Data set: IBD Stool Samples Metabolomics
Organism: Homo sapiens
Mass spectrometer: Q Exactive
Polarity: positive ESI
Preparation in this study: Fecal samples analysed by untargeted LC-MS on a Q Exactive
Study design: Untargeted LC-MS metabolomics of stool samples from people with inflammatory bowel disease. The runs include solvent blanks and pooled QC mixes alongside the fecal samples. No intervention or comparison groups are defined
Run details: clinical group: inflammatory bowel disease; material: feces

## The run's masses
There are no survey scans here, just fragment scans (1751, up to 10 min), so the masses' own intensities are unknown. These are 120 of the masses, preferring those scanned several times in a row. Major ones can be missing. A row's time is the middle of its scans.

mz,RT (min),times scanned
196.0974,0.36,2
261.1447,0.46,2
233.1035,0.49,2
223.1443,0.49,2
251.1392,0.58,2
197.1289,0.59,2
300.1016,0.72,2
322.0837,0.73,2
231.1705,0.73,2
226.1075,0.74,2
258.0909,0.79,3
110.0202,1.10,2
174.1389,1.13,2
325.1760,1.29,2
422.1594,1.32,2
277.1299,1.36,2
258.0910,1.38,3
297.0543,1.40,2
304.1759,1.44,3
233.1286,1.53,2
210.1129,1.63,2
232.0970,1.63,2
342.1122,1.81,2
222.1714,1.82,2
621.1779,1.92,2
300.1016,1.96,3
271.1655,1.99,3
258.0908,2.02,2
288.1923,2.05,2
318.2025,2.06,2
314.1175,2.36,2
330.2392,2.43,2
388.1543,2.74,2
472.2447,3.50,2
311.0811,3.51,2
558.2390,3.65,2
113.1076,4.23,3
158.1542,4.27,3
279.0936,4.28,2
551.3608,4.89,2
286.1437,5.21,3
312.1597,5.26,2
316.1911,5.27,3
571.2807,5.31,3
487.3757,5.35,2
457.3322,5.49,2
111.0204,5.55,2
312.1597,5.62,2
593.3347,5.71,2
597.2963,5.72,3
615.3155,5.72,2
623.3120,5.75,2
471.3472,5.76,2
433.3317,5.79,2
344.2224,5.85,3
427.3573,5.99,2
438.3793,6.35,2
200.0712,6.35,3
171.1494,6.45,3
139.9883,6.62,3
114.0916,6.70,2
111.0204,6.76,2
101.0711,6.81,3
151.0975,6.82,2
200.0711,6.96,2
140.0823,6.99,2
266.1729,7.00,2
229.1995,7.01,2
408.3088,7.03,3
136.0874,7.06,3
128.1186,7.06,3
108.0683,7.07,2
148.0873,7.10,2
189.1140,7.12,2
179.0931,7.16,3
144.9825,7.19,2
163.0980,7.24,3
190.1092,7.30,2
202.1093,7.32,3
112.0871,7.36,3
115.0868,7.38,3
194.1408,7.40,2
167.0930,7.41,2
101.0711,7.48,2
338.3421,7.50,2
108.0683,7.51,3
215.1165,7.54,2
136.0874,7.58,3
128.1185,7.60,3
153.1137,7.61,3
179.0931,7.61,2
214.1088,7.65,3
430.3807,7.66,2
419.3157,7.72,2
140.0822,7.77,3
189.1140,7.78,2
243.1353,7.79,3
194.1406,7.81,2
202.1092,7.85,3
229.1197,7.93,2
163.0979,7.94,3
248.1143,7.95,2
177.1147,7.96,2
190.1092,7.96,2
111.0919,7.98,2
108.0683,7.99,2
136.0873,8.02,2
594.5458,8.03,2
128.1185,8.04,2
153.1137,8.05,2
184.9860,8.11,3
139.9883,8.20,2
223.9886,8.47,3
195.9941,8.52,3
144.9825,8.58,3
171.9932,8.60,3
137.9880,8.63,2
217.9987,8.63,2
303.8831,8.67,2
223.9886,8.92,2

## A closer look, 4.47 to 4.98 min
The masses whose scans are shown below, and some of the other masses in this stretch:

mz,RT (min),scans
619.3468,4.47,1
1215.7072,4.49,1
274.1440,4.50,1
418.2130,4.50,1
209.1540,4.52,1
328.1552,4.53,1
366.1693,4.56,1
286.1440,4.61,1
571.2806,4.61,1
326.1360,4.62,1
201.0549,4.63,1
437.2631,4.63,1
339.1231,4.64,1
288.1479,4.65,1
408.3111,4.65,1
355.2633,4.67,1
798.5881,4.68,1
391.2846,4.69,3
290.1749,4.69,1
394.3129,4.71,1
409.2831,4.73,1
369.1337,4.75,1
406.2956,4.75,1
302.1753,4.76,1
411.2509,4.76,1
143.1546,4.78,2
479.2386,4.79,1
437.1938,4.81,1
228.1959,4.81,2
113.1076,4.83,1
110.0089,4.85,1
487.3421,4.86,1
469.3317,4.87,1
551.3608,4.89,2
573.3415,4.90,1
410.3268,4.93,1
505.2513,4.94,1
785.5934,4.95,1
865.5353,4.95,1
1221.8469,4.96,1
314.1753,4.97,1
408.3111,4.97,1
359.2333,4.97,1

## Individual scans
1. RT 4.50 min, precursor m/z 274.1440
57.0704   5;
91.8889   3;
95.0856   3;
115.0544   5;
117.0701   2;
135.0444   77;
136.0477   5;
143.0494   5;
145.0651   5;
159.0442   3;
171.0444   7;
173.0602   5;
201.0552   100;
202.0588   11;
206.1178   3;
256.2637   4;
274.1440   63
[M+H]+ of Piperlonguminine (C16H19NO3); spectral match. CC(C)CNC(=O)C=CC=Cc1ccc2c(c1)OCO2 Regioisomers cannot be ruled out by MS2.
Assigned peaks: 274.1440 C16H20NO3+ (precursor) | 206.1178 C12H16NO2+ loss of C4H4O | 201.0552 C12H9O3+ (*C(=O)C=CC=Cc1ccc2c(c1)OCO2) | 173.0602 C11H9O2+ (*C=CC=Cc1ccc2c(c1)OCO2) | 171.0444 C11H7O2+ | 159.0442 C10H7O2+ | 145.0651 C10H9O+ | 143.0494 C10H7O+ | 135.0444 C8H7O2+ | 117.0701 C9H9+ | 115.0544 C9H7+ | 57.0704 C4H9+ (*CC(C)C)

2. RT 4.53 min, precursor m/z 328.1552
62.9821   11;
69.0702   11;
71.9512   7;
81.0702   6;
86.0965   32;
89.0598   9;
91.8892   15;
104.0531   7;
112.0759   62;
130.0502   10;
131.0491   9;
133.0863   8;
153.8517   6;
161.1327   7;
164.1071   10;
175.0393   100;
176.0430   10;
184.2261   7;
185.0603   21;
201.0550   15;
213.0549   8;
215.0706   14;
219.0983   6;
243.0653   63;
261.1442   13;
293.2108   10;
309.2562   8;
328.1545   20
C19H22NO4+; most likely C19H21NO4 as [M+H]+. No structure assigned. Class: Benzodioxoles.
Assigned peaks: 328.1545 C19H22NO4+ (precursor) | 243.0653 C14H11O4+ loss of C5H11N | 215.0706 C13H11O3+ | 213.0549 C13H9O3+ | 201.0550 C12H9O3+ | 185.0603 C12H9O2+ | 175.0393 C10H7O3+ | 164.1071 C10H14NO+ | 161.1327 C12H17+ | 131.0491 C9H7O+ | 130.0502 C5H8NO3+ | 112.0759 C6H10NO+ | 86.0965 C5H12N+ | 81.0702 C6H9+ | 69.0702 C5H9+

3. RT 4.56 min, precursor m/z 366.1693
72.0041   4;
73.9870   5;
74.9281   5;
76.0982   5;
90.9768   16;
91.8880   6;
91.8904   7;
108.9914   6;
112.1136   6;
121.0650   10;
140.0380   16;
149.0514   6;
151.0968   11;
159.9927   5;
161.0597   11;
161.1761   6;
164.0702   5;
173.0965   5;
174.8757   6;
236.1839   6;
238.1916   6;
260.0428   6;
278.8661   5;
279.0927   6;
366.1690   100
Best ion formula, uncertain: C22H24NO4+. This scan alone may not settle the call.

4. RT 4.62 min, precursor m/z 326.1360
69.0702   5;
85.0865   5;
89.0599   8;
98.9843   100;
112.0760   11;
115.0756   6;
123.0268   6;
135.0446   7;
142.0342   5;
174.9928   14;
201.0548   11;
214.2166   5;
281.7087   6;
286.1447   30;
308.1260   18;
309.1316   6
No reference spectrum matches. Tentative formulas, best first: C12H25NO7P+, score 0.79. If right, neutral C12H24NO7P, [M+H]+. Assuming C12H25NO7P+: fragments: 308.1260 C12H23NO6P+, 135.0446 C8H7O2+, 115.0756 C6H11O2+, 112.0760 C6H10NO+, 98.9843 H4O4P+, 89.0599 C4H9O2+, 69.0702 C5H9+. Mass differences fit H2O to 308.1260.

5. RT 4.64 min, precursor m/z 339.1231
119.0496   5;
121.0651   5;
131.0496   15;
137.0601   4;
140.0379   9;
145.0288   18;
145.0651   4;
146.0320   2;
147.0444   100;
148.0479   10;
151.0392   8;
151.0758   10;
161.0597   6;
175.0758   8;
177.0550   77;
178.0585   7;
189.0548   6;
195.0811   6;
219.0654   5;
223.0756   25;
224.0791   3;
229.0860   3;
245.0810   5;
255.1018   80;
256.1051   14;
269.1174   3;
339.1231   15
Putatively Demethoxycurcumin (C20H18O5, [M+H]+): C(=Cc1ccc(O)c(OC)c1)C(=O)CC(=O)C=Cc1ccc(O)cc1 Isomers are not excluded.
Assigned peaks: 339.1231 C20H19O5+ (precursor) | 269.1174 C17H17O3+ loss of C3H2O2 | 255.1018 C16H15O3+ loss of C4H4O2 | 245.0810 C14H13O4+ (*C=CC(=O)CC(=O)C=Cc1ccc(O)c(OC)c1) | 229.0860 C14H13O3+ | 223.0756 C15H11O2+ | 219.0654 C12H11O4+ (*C(=O)CC(=O)C=Cc1ccc(O)c(OC)c1) | 195.0811 C14H11O+ | 189.0548 C11H9O3+ | 177.0550 C10H9O3+ feruloyl acylium | 175.0758 C11H11O2+ | 161.0597 C10H9O2+ (*CC(=O)C=Cc1ccc(O)cc1) | 151.0758 C9H11O2+ | 151.0392 C8H7O3+ | 147.0444 C9H7O2+ coumaroyl acylium | 145.0651 C10H9O+ | 145.0288 C9H5O2+ | 137.0601 C8H9O2+ | 131.0496 C9H7O+ | 121.0651 C8H9O+ (*C=Cc1ccc(O)cc1) | 119.0496 C8H7O+ (*C=Cc1ccc(O)cc1)

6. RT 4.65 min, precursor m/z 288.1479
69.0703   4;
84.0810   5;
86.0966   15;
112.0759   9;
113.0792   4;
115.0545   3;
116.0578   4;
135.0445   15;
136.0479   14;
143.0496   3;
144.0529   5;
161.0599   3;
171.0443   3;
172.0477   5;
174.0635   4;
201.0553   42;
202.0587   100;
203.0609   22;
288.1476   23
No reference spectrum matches. Formula: undetermined. Small ions: 112.0759 C6H10NO+, 86.0966 C5H12N+, 84.0810 C5H10N+.

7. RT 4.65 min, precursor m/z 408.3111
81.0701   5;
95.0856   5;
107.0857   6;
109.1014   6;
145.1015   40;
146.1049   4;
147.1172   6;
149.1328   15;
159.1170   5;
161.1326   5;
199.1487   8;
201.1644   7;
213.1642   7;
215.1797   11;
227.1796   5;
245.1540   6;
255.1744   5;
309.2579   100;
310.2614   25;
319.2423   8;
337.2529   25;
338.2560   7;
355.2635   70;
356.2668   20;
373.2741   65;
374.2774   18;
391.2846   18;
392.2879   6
C24H38O4, [M+NH4]+: 12-Ketolithocholic acid or an isomer (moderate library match). CC(CCC(=O)O)C1CCC2C3CCC4CC(O)CCC4(C)C3CC(=O)C12C.
Assigned peaks: 391.2846 C24H39O4+ loss of NH3 | 373.2741 C24H37O3+ loss of H2O + NH3 | 355.2635 C24H35O2+ loss of 2 H2O + NH3 | 337.2529 C24H33O+ | 309.2579 C23H33+ | 215.1797 C16H23+ | 213.1642 C16H21+ | 201.1644 C15H21+ | 199.1487 C15H19+ | 161.1326 C12H17+ | 159.1170 C12H15+ | 149.1328 C11H17+ | 147.1172 C11H15+ | 145.1015 C11H13+ | 109.1014 C8H13+ | 107.0857 C8H11+ | 95.0856 C7H11+ | 81.0701 C6H9+

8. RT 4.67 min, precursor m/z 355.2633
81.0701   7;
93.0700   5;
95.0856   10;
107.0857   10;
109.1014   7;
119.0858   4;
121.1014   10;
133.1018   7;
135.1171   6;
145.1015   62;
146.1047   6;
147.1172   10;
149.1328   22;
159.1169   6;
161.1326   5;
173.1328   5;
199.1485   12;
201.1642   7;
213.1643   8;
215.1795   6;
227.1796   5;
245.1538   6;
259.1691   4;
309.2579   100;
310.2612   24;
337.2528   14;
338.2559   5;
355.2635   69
Elutes with scan 7, and together they fit one molecule, C24H38O4, as [M+NH4]+ there and [M+H-2H2O]+ here. That would make the ion C24H35O2+.
Assigned peaks: 355.2635 C24H35O2+ (precursor) | 337.2528 C24H33O+ loss of H2O | 309.2579 C23H33+ loss of CH2O2 | 259.1691 C17H23O2+ loss of C7H12 | 245.1538 C16H21O2+ | 227.1796 C17H23+ | 215.1795 C16H23+ | 213.1643 C16H21+ | 201.1642 C15H21+ | 199.1485 C15H19+ | 173.1328 C13H17+ | 161.1326 C12H17+ | 159.1169 C12H15+ | 149.1328 C11H17+ | 147.1172 C11H15+ | 145.1015 C11H13+ | 135.1171 C10H15+ | 133.1018 C10H13+ | 121.1014 C9H13+ | 119.0858 C9H11+ | 109.1014 C8H13+ | 107.0857 C8H11+ | 95.0856 C7H11+ | 93.0700 C7H9+ | 81.0701 C6H9+

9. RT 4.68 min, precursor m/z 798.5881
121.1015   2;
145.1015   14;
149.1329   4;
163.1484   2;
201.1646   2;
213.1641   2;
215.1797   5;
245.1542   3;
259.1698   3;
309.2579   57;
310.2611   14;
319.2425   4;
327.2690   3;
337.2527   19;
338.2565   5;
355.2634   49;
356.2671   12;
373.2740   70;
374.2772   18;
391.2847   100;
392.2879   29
Elutes with scan 7, and together they fit one molecule, C24H38O4, as [M+NH4]+ there and [2M+NH4]+ here. The ion is then C48H80NO8+.
Assigned peaks: 391.2847 C24H39O4+ | 373.2740 C24H37O3+ | 355.2634 C24H35O2+ | 337.2527 C24H33O+ | 309.2579 C23H33+ | 215.1797 C16H23+ | 149.1329 C11H17+ | 145.1015 C11H13+

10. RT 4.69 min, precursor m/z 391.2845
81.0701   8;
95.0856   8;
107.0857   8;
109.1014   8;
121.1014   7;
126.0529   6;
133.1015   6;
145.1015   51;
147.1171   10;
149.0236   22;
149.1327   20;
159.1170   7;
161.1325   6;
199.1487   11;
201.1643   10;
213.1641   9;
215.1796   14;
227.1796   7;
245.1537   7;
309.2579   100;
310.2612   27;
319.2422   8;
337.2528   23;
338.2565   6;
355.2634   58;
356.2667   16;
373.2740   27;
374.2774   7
[M+H]+, C24H38O4, CC(CCC(=O)O)C1CCC2C3CCC4CC(O)CCC4(C)C3CC(=O)C12C, 12-Ketolithocholic acid [level 2].
Assigned peaks: 373.2740 C24H37O3+ loss of H2O | 355.2634 C24H35O2+ loss of 2 H2O | 337.2528 C24H33O+ loss of 3 H2O | 319.2422 C24H31+ | 309.2579 C23H33+ | 245.1537 C16H21O2+ | 227.1796 C17H23+ | 215.1796 C16H23+ | 213.1641 C16H21+ | 201.1643 C15H21+ | 199.1487 C15H19+ | 161.1325 C12H17+ | 159.1170 C12H15+ | 149.1327 C11H17+ | 147.1171 C11H15+ | 145.1015 C11H13+ | 133.1015 C10H13+ | 121.1014 C9H13+ | 109.1014 C8H13+ | 107.0857 C8H11+ | 95.0856 C7H11+ | 81.0701 C6H9+

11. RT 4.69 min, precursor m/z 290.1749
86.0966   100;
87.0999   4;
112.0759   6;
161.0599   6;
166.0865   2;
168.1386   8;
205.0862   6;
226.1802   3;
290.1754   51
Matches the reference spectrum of Tetrahydropiperine. Formula C17H23NO3, ion [M+H]+, structure O=C(CCCCc1ccc2c(c1)OCO2)N1CCCCC1. Stereochemistry is not determined.
Assigned peaks: 290.1754 C17H24NO3+ (precursor) | 205.0862 C12H13O3+ (*C(=O)CCCCc1ccc2c(c1)OCO2) | 168.1386 C10H18NO+ (*CCCCC(=O)N1CCCCC1) | 161.0599 C10H9O2+ | 112.0759 C6H10NO+ (*C(=O)N1CCCCC1) | 86.0966 C5H12N+ (*N1CCCCC1)

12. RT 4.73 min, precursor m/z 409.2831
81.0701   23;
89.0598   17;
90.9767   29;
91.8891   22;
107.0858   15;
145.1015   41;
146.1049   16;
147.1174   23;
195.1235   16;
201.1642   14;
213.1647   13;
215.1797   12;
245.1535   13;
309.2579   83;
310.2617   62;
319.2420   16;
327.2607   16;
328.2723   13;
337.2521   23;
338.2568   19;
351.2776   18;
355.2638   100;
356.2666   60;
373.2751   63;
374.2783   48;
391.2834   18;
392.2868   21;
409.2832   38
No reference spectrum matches. Formula: undetermined. Small ions: 147.1174 C11H15+, 145.1015 C11H13+, 107.0858 C8H11+, 89.0598 C4H9O2+, 81.0701 C6H9+.

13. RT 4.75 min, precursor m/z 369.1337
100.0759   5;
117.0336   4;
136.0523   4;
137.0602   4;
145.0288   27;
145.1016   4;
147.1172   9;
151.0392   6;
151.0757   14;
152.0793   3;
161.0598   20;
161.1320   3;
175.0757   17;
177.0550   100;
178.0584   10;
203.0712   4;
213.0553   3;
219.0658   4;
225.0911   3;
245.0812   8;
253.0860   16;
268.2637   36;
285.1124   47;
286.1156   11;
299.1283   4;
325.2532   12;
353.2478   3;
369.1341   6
Likely curcumin, COc1cc(C=CC(=O)CC(=O)C=Cc2ccc(O)c(OC)c2)ccc1O (C21H20O6, [M+H]+).
Ranked candidates for C21H20O6 [M+H]+: 0.84 curcumin, COc1cc(C=CC(=O)CC(=O)C=Cc2ccc(O)c(OC)c2)ccc1O | 0.16 other
Assigned peaks: 369.1341 C21H21O6+ (precursor) | 285.1124 C17H17O4+ loss of C4H4O2 | 253.0860 C16H13O3+ | 245.0812 C14H13O4+ (*C=CC(=O)CC(=O)C=Cc1ccc(O)c(OC)c1) | 219.0658 C12H11O4+ (*C(=O)CC(=O)C=Cc1ccc(O)c(OC)c1) | 177.0550 C10H9O3+ feruloyl acylium | 175.0757 C11H11O2+ | 161.0598 C10H9O2+ | 151.0757 C9H11O2+ (*C=Cc1ccc(O)c(OC)c1) | 151.0392 C8H7O3+ | 147.1172 C11H15+ | 145.1016 C11H13+ | 145.0288 C9H5O2+

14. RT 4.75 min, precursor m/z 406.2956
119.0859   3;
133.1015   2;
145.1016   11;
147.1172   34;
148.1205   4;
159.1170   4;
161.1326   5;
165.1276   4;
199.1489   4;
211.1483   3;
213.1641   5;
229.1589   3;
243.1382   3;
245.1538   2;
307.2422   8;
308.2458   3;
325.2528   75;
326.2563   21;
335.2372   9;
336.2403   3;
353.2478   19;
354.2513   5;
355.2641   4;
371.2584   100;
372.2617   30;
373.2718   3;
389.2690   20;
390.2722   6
Ion formula C24H40NO4+; adduct and structure open.
Assigned peaks: 389.2690 C24H37O4+ loss of NH3 | 371.2584 C24H35O3+ loss of H2O + NH3 | 353.2478 C24H33O2+ loss of 2 H2O + NH3 | 335.2372 C24H31O+ | 325.2528 C23H33O+ | 307.2422 C23H31+ | 213.1641 C16H21+ | 199.1489 C15H19+ | 161.1326 C12H17+ | 147.1172 C11H15+ | 145.1016 C11H13+

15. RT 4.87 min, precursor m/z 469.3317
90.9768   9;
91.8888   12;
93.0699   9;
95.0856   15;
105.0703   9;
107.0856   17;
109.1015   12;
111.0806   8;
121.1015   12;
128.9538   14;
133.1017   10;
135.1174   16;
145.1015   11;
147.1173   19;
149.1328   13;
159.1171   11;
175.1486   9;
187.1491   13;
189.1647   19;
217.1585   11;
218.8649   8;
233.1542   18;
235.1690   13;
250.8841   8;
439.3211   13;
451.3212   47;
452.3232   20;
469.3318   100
C30H45O4+; most likely C30H44O4 as [M+H]+. No structure assigned.
Ranked candidates for C30H44O4 [M+H]+: 0.46 3-oxoglycyrrhetinic acid, CC1(C(=O)O)CCC2(C)CCC3(C)C(=CC(=O)C4C5(C)CCC(=O)C(C)(C)C5CCC43C)C2C1 | 0.08 Isoglabrolide, CC12CCC3(C)CCC4(C)C(=CC(=O)C5C6(C)CCC(O)C(C)(C)C6CCC54C)C3(C1)OC2=O | 0.05 Glabrolide, CC12CC(OC1=O)C1(C)CCC3(C)C(=CC(=O)C4C5(C)CCC(O)C(C)(C)C5CCC43C)C1C2 | 0.41 other
Assigned peaks: 469.3318 C30H45O4+ (precursor) | 451.3212 C30H43O3+ loss of H2O | 439.3211 C29H43O3+ loss of CH2O | 235.1690 C15H23O2+ | 233.1542 C15H21O2+ | 217.1585 C15H21O+ | 189.1647 C14H21+ | 187.1491 C14H19+ | 175.1486 C13H19+ | 159.1171 C12H15+ | 149.1328 C11H17+ | 147.1173 C11H15+ | 145.1015 C11H13+ | 135.1174 C10H15+ | 133.1017 C10H13+ | 121.1015 C9H13+ | 111.0806 C7H11O+ | 109.1015 C8H13+ | 107.0856 C8H11+ | 105.0703 C8H9+ | 95.0856 C7H11+ | 93.0699 C7H9+

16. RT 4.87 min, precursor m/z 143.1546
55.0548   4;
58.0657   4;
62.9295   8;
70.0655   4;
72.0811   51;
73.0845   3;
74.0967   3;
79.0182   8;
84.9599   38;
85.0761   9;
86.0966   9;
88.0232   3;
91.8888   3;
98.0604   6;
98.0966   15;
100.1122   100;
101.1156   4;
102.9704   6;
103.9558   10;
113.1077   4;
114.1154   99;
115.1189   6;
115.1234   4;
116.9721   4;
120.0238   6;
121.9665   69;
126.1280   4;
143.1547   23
Ion formula C8H19N2+; adduct and structure open.
Assigned peaks: 143.1547 C8H19N2+ (precursor) | 126.1280 C8H16N+ loss of NH3 | 113.1077 C6H13N2+ loss of C2H6 | 100.1122 C6H14N+ loss of C2H5N | 98.0966 C6H12N+ loss of C2H7N | 86.0966 C5H12N+ loss of C3H7N | 85.0761 C4H9N2+ loss of C4H10 | 72.0811 C4H10N+ loss of C4H9N

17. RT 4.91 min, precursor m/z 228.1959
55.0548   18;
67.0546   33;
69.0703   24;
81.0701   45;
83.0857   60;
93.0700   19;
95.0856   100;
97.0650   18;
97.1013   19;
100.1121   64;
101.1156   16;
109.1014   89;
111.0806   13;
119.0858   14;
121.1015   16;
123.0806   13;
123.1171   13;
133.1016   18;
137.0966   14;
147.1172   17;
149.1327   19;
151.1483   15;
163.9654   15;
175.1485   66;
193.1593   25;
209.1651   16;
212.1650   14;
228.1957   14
Ion formula C13H26NO2+; adduct and structure open.
Assigned peaks: 228.1957 C13H26NO2+ (precursor) | 212.1650 C12H22NO2+ loss of CH4 | 193.1593 C13H21O+ loss of H2O + NH3 | 175.1485 C13H19+ loss of 2 H2O + NH3 | 151.1483 C11H19+ loss of C2H7NO2 | 149.1327 C11H17+ | 147.1172 C11H15+ | 133.1016 C10H13+ | 123.1171 C9H15+ | 123.0806 C8H11O+ | 121.1015 C9H13+ | 119.0858 C9H11+ | 111.0806 C7H11O+ | 109.1014 C8H13+ | 100.1121 C6H14N+ | 97.1013 C7H13+ | 97.0650 C6H9O+ | 95.0856 C7H11+ | 93.0700 C7H9+ | 83.0857 C6H11+ | 81.0701 C6H9+ | 69.0703 C5H9+ | 67.0546 C5H7+ | 55.0548 C4H7+

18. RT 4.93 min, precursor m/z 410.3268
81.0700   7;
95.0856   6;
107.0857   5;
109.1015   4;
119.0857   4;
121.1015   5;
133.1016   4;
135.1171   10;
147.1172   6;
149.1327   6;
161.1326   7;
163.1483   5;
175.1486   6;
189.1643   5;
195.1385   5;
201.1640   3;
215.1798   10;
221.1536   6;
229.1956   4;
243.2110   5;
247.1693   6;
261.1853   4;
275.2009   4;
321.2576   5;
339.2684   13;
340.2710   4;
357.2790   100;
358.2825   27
Deoxycholic acid, C24H40O4, [M+NH4]+, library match (level 2). SMILES CC(CCC(=O)O)C1CCC2C3CCC4CC(O)CCC4(C)C3CC(O)C12C Ambiguous: ChenoDeoxyCholic acid (CC(CCC(=O)O)C1CCC2C3C(O)CC4CC(O)CCC4(C)C3CCC12C) fits too.
Assigned peaks: 357.2790 C24H37O2+ loss of 2 H2O + NH3 | 339.2684 C24H35O+ | 321.2576 C24H33+ | 221.1536 C14H21O2+ | 215.1798 C16H23+ | 201.1640 C15H21+ | 195.1385 C12H19O2+ | 189.1643 C14H21+ | 175.1486 C13H19+ | 163.1483 C12H19+ | 161.1326 C12H17+ | 149.1327 C11H17+ | 147.1172 C11H15+ | 135.1171 C10H15+ | 133.1016 C10H13+ | 121.1015 C9H13+ | 119.0857 C9H11+ | 109.1015 C8H13+ | 107.0857 C8H11+ | 95.0856 C7H11+ | 81.0700 C6H9+

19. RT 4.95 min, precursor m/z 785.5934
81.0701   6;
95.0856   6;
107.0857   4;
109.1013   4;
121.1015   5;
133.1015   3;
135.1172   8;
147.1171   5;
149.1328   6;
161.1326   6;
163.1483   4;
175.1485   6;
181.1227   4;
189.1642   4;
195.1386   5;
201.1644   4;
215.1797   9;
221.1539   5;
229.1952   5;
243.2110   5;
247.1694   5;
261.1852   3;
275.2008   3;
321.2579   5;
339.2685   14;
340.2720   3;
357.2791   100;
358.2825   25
Elutes with scan 18, and together they fit one molecule, C24H40O4, as [M+NH4]+ there and [2M+H]+ here. That would make the ion C48H81O8+.
Assigned peaks: 357.2791 C24H37O2+ | 339.2685 C24H35O+ | 321.2579 C24H33+ | 247.1694 C16H23O2+ | 243.2110 C18H27+ | 229.1952 C17H25+ | 221.1539 C14H21O2+ | 215.1797 C16H23+ | 201.1644 C15H21+ | 195.1386 C12H19O2+ | 189.1642 C14H21+ | 175.1485 C13H19+ | 161.1326 C12H17+ | 149.1328 C11H17+ | 147.1171 C11H15+ | 135.1172 C10H15+ | 121.1015 C9H13+ | 95.0856 C7H11+ | 81.0701 C6H9+

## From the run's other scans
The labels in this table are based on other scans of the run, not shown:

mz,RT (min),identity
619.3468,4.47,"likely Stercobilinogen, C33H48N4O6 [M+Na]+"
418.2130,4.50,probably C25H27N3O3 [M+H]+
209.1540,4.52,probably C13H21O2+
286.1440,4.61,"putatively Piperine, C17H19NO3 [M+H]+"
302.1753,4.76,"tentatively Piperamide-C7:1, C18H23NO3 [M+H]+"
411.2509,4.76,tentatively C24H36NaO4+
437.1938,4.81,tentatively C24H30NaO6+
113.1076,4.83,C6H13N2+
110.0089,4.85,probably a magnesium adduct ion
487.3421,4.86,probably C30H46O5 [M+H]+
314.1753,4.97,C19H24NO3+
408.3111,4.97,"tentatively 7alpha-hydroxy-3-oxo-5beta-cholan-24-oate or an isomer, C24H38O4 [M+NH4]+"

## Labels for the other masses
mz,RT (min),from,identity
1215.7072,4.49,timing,probably [2M+Na]+ of the molecule that gives 619.3468 (likely Stercobilinogen)
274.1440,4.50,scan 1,"putatively Piperlonguminine, C16H19NO3 [M+H]+"
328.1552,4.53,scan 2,probably C19H21NO4 [M+H]+
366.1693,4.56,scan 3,tentatively C22H24NO4+
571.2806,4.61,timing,probably [2M+H]+ of the molecule that gives 286.1440 (putatively Piperine)
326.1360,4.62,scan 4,unlabelled
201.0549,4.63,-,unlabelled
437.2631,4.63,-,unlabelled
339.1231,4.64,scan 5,"putatively Demethoxycurcumin, C20H18O5 [M+H]+"
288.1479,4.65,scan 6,unlabelled
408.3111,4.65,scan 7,"tentatively 12-Ketolithocholic acid or an isomer, C24H38O4 [M+NH4]+"
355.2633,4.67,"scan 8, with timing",probably [M+H-2H2O]+ of the molecule that gives 408.3111 (tentatively 12-Ketolithocholic acid or an isomer)
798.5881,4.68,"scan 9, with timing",probably [2M+NH4]+ of the molecule that gives 408.3111 (tentatively 12-Ketolithocholic acid or an isomer)
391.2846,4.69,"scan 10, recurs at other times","putatively 12-Ketolithocholic acid, C24H38O4 [M+H]+ (perhaps background, or a peak's tail)"
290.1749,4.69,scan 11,"putatively Tetrahydropiperine, C17H23NO3 [M+H]+"
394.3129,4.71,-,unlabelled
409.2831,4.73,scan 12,unlabelled
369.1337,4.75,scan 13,"likely curcumin, C21H20O6 [M+H]+"
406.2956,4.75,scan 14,C24H40NO4+
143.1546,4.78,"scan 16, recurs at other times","C8H19N2+ (perhaps background, or a peak's tail)"
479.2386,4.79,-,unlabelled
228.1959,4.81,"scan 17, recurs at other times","C13H26NO2+ (perhaps background, or a peak's tail)"
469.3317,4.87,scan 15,probably C30H44O4 [M+H]+
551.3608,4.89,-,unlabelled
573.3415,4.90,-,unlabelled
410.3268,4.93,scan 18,"putatively Deoxycholic acid or an isomer, C24H40O4 [M+NH4]+"
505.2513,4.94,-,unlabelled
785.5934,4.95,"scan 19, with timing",probably [2M+H]+ of the molecule that gives 410.3268 (putatively Deoxycholic acid or an isomer)
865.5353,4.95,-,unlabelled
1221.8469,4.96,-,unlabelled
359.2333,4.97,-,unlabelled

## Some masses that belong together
- At 4.47 min, 2 masses probably come from one molecule, likely Stercobilinogen (C33H48N4O6): 619.3468 [M+Na]+ and 1215.7072 [2M+Na]+.
- At 4.61 min, 2 masses probably come from one molecule, putatively Piperine (C17H19NO3): 286.1440 [M+H]+ and 571.2806 [2M+H]+.
- At 4.65 min, 3 masses probably come from one molecule, tentatively 12-Ketolithocholic acid or an isomer (C24H38O4): 408.3111 [M+NH4]+, 355.2633 [M+H-2H2O]+ and 798.5881 [2M+NH4]+.
- At 4.93 min, 2 masses probably come from one molecule, putatively Deoxycholic acid or an isomer (C24H40O4): 410.3268 [M+NH4]+ and 785.5934 [2M+H]+.